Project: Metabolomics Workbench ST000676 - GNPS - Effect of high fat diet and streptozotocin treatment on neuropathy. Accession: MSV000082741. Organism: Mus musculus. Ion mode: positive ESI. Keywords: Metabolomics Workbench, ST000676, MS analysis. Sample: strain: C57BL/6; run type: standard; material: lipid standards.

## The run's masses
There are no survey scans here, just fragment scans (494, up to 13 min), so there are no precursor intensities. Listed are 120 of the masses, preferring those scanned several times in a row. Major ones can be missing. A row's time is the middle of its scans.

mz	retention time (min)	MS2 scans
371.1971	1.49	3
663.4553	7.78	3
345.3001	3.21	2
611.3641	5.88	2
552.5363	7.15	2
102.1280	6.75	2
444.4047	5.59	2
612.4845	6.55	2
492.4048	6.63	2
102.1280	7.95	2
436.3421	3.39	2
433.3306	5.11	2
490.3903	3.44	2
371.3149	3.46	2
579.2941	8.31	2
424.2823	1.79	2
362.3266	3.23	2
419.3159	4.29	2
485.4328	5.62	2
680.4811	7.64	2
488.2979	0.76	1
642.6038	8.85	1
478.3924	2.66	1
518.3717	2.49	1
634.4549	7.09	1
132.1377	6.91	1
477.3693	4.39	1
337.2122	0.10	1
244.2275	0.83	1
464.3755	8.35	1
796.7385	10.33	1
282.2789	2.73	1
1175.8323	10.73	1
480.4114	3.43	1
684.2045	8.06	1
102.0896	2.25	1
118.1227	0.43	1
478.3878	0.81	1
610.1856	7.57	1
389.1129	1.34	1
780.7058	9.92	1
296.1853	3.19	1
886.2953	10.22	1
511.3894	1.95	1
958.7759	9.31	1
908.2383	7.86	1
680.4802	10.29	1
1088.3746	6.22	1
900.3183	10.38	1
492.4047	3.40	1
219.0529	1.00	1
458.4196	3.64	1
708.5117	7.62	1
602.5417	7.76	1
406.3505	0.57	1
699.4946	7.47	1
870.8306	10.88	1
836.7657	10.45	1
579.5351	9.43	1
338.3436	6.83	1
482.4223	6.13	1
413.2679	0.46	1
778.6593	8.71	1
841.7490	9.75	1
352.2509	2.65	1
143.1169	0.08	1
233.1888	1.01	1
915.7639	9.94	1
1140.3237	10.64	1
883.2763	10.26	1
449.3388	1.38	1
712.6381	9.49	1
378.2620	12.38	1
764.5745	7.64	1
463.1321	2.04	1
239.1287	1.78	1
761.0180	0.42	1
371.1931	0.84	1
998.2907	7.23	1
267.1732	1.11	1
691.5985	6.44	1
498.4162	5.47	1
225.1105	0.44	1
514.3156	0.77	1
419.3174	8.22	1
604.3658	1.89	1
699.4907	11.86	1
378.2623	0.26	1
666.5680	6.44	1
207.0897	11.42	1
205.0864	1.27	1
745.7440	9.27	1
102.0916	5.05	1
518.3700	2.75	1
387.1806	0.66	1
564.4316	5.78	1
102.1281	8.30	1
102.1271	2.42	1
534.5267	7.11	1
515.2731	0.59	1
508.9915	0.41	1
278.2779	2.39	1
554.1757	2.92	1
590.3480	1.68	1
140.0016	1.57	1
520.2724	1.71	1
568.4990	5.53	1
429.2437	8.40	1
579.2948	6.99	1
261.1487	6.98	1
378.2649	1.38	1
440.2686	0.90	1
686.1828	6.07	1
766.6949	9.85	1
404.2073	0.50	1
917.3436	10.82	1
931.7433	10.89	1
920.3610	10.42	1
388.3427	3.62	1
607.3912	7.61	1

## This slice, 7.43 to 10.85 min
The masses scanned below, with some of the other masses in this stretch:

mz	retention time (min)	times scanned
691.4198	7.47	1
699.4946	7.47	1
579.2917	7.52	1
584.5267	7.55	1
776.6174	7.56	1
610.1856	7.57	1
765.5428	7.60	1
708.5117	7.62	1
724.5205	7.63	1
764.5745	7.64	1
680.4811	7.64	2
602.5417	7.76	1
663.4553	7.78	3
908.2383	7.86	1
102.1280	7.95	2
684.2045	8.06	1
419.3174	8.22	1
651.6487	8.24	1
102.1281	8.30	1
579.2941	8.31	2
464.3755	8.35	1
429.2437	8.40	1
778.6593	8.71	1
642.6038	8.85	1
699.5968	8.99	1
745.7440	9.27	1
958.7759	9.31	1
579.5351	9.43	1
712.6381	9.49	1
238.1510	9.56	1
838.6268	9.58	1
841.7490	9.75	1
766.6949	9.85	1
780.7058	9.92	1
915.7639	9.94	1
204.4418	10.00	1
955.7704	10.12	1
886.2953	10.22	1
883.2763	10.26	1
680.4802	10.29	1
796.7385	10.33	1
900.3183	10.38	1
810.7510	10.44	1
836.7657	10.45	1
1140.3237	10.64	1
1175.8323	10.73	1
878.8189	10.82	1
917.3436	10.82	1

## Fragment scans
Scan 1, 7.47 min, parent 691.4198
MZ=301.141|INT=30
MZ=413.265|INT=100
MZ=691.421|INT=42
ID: Best ion formula, uncertain: C40H60NaO8+. A better scan would help confirm this. (p = 0.80)

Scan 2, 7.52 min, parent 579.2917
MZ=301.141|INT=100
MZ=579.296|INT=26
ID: Best ion formula, uncertain: C32H44NaO8+. A better scan would help confirm this. (p = 0.79)

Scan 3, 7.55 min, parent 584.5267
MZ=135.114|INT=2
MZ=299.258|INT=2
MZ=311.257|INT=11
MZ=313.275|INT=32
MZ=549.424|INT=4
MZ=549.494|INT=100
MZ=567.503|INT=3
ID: The ion is C35H70NO5+. A better scan would help confirm this.

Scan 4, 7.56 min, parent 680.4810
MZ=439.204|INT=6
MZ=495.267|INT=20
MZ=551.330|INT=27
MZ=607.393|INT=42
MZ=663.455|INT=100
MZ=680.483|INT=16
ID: Tentatively Tris(2,4-di-tert-butylphenyl)phosphate, CC(C)(C)c1ccc(OP(=O)(Oc2ccc(C(C)(C)C)cc2C(C)(C)C)Oc2ccc(C(C)(C)C)cc2C(C)(C)C)c(C(C)(C)C)c1 (C42H63O4P, [M+NH4]+). (p = 0.61). Class: Organic phosphoric acids and derivatives.
Annotated peaks: m/z 680.483 C42H67NO4P+ precursor; m/z 663.455 C42H64O4P+ (NH3 lost); m/z 607.393 C38H56O4P+ (C4H11N lost); m/z 551.330 C34H48O4P+; m/z 495.267 C30H40O4P+; m/z 439.204 C26H32O4P+
Candidates for C42H63O4P [M+NH4]+, with the chance of each: Tris(2,4-di-tert-butylphenyl)phosphate, CC(C)(C)c1ccc(OP(=O)(Oc2ccc(C(C)(C)C)cc2C(C)(C)C)Oc2ccc(C(C)(C)C)cc2C(C)(C)C)c(C(C)(C)C)c1: 61%; tris(3,5-ditert-butylphenyl) phosphate, CC(C)(C)c1cc(OP(=O)(Oc2cc(C(C)(C)C)cc(C(C)(C)C)c2)Oc2cc(C(C)(C)C)cc(C(C)(C)C)c2)cc(C(C)(C)C)c1: 4%; not listed: 35%

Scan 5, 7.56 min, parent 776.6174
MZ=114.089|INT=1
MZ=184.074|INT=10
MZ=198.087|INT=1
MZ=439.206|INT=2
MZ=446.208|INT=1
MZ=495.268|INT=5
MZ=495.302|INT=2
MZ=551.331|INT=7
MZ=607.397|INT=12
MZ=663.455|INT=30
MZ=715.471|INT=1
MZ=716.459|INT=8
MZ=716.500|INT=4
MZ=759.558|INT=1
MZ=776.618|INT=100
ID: Best ion formula, uncertain: C43H87NO8P+. A better scan would help confirm this.

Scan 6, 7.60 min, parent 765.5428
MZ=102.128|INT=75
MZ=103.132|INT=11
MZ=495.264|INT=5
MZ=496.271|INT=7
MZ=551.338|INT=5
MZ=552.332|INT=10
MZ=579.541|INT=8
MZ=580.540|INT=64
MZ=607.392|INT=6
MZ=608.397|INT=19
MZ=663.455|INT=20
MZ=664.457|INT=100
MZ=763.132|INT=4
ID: Best ion formula, uncertain: C44H78O8P+. Another ion of the same compound would help confirm this. (p = 0.70).
Annotated peaks: m/z 663.455 C42H64O4P+

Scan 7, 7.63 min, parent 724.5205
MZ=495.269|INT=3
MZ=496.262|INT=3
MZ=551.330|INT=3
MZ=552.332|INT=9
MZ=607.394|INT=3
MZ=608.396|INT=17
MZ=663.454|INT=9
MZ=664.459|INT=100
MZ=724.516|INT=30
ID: Best ion formula, uncertain: C39H76NNaO7P+. Another ion of the same compound would help confirm this. Some main peaks are unassigned, so the spectrum may be mixed.

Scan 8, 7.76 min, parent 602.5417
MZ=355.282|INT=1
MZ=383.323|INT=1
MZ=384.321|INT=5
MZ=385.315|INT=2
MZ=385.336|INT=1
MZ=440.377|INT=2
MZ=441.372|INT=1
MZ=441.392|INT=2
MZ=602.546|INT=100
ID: The ion is C37H73NNaO3+. Another ion of the same compound would help confirm this.

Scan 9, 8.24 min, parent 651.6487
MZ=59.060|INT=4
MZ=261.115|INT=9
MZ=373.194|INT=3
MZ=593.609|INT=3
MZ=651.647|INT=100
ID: The ion is C42H84NO3+. What was isolated is the M+1 isotope of that ion.

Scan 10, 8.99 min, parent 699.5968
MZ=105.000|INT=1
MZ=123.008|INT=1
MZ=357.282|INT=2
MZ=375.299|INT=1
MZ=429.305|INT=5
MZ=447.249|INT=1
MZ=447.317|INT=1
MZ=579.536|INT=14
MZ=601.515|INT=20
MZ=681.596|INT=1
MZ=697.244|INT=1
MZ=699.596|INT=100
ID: Reads as inorganic or metal-containing ion. (p = 0.80)

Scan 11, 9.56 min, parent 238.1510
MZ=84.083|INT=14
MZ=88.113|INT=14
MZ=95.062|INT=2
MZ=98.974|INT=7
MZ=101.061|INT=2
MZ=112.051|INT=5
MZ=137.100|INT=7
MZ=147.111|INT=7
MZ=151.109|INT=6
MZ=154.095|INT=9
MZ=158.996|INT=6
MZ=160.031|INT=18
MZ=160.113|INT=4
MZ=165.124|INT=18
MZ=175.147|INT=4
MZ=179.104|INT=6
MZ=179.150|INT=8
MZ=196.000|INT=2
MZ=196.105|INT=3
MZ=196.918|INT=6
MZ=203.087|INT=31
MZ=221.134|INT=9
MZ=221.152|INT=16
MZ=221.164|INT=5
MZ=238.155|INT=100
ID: Precursor loses C3H6 to 196.105. Small ions: 147.111 C6H15N2O2+.

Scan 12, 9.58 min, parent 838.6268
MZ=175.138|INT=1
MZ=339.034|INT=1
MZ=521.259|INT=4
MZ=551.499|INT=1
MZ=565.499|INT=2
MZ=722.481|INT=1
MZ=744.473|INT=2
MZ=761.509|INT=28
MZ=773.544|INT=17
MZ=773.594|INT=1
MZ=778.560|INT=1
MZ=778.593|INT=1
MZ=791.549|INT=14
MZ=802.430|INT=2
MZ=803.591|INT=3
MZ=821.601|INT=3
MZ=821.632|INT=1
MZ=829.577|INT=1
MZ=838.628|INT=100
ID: Precursor loses NH3 to 821.601, H2O + NH3 to 803.591.

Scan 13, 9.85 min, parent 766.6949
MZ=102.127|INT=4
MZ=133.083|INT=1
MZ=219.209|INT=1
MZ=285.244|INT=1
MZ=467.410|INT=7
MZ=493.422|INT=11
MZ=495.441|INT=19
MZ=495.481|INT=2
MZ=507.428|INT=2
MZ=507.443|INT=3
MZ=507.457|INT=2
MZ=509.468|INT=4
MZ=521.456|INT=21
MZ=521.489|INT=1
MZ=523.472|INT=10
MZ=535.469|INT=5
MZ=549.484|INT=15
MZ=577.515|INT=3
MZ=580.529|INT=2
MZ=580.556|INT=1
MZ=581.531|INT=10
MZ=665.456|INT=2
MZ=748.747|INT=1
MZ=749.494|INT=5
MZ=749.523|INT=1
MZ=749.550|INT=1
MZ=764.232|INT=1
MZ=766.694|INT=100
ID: The ion is C47H92NO6+. (p = 1.00). Class: Glycerolipids.
Annotated peaks: m/z 766.694 C47H92NO6+ precursor; m/z 580.529 C36H70NO4+; m/z 577.515 C37H69O4+; m/z 549.484 C35H65O4+; m/z 535.469 C34H63O4+; m/z 523.472 C33H63O4+; m/z 521.489 C34H65O3+; m/z 521.456 C33H61O4+; m/z 507.443 C32H59O4+; m/z 495.481 C32H63O3+; m/z 495.441 C31H59O4+; m/z 493.422 C31H57O4+; m/z 467.410 C29H55O4+; m/z 285.244 C17H33O3+; m/z 219.209 C16H27+

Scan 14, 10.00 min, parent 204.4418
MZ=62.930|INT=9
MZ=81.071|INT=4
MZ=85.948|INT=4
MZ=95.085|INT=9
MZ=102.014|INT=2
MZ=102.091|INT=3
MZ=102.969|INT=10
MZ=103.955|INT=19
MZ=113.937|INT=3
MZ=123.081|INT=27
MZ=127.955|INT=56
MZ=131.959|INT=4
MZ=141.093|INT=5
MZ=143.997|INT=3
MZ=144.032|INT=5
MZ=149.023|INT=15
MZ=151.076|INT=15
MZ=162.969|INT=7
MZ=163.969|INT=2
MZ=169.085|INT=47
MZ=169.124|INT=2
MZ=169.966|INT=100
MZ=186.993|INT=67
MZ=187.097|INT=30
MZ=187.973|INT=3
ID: No confident match or formula.

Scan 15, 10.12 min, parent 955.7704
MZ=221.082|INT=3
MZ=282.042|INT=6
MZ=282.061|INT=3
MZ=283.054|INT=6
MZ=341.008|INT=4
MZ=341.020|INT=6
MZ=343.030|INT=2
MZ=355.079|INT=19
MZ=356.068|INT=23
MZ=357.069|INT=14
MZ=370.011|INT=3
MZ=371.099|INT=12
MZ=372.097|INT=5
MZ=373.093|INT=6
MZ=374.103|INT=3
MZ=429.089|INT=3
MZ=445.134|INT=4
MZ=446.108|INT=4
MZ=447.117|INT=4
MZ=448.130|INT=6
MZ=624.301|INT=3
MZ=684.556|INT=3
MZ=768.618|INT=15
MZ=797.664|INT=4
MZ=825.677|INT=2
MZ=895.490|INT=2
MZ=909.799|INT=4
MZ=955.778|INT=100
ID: Best ion formula, uncertain: C63H103O6+. Another ion of the same compound would help confirm this.

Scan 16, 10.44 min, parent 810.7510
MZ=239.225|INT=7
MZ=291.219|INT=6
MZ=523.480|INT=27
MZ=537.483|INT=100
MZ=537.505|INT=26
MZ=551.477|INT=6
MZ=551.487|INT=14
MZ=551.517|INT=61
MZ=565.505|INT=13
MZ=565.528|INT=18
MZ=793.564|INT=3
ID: The ion is C50H100NO6+. (p = 0.96). Class: Glycerolipids.
Annotated peaks: m/z 537.483 C34H65O4+

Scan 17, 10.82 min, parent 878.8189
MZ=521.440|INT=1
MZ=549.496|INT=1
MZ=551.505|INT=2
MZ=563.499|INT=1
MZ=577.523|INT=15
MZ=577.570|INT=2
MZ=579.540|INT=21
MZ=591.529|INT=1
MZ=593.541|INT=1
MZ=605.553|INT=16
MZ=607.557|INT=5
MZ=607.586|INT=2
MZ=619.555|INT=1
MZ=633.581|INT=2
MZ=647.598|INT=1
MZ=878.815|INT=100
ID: The ion is C55H108NO6+. (p = 1.00). Class: Glycerolipids.
Annotated peaks: m/z 878.815 C55H108NO6+ precursor; m/z 647.598 C42H79O4+; m/z 633.581 C41H77O4+; m/z 605.553 C39H73O4+; m/z 591.529 C38H71O4+; m/z 577.523 C37H69O4+; m/z 551.505 C35H67O4+

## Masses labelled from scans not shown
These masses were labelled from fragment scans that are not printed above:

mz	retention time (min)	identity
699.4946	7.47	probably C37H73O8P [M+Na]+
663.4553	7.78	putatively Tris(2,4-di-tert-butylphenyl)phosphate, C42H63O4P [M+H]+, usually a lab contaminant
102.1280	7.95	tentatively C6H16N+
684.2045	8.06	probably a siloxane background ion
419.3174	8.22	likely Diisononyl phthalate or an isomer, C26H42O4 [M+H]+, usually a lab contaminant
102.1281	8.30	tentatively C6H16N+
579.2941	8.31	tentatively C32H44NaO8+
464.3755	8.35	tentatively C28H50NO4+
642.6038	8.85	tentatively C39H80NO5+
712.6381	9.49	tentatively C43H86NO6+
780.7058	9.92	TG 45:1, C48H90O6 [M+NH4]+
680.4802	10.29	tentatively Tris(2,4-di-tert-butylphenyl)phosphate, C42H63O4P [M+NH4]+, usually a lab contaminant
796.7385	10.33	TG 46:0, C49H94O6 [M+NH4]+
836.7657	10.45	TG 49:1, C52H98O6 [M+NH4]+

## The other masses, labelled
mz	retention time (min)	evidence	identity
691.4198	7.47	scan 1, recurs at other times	tentatively C40H60NaO8+ (perhaps background, or a peak's tail)
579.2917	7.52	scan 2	tentatively C32H44NaO8+
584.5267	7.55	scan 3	probably C35H70NO5+
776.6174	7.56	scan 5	tentatively C43H87NO8P+
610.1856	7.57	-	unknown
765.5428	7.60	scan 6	tentatively C44H78O8P+
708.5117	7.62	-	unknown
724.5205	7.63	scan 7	tentatively C39H76NNaO7P+ (the spectrum may be mixed)
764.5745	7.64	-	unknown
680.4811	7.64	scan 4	tentatively Tris(2,4-di-tert-butylphenyl)phosphate, C42H63O4P [M+NH4]+, usually a lab contaminant
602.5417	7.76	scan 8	probably C37H73NNaO3+
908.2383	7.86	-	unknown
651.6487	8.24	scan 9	perhaps an isotope peak of C42H84NO3+
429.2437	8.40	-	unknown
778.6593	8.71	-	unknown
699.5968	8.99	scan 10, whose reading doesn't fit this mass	unknown
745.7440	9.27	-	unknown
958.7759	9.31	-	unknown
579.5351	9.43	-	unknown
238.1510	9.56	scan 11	unknown
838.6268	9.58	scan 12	unknown
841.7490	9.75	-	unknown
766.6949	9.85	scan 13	C47H92NO6+
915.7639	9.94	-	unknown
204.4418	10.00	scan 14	unknown
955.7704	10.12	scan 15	tentatively C63H103O6+
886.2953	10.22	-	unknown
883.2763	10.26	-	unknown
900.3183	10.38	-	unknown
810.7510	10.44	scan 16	C50H100NO6+
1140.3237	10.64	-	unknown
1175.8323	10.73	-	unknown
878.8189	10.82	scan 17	C55H108NO6+
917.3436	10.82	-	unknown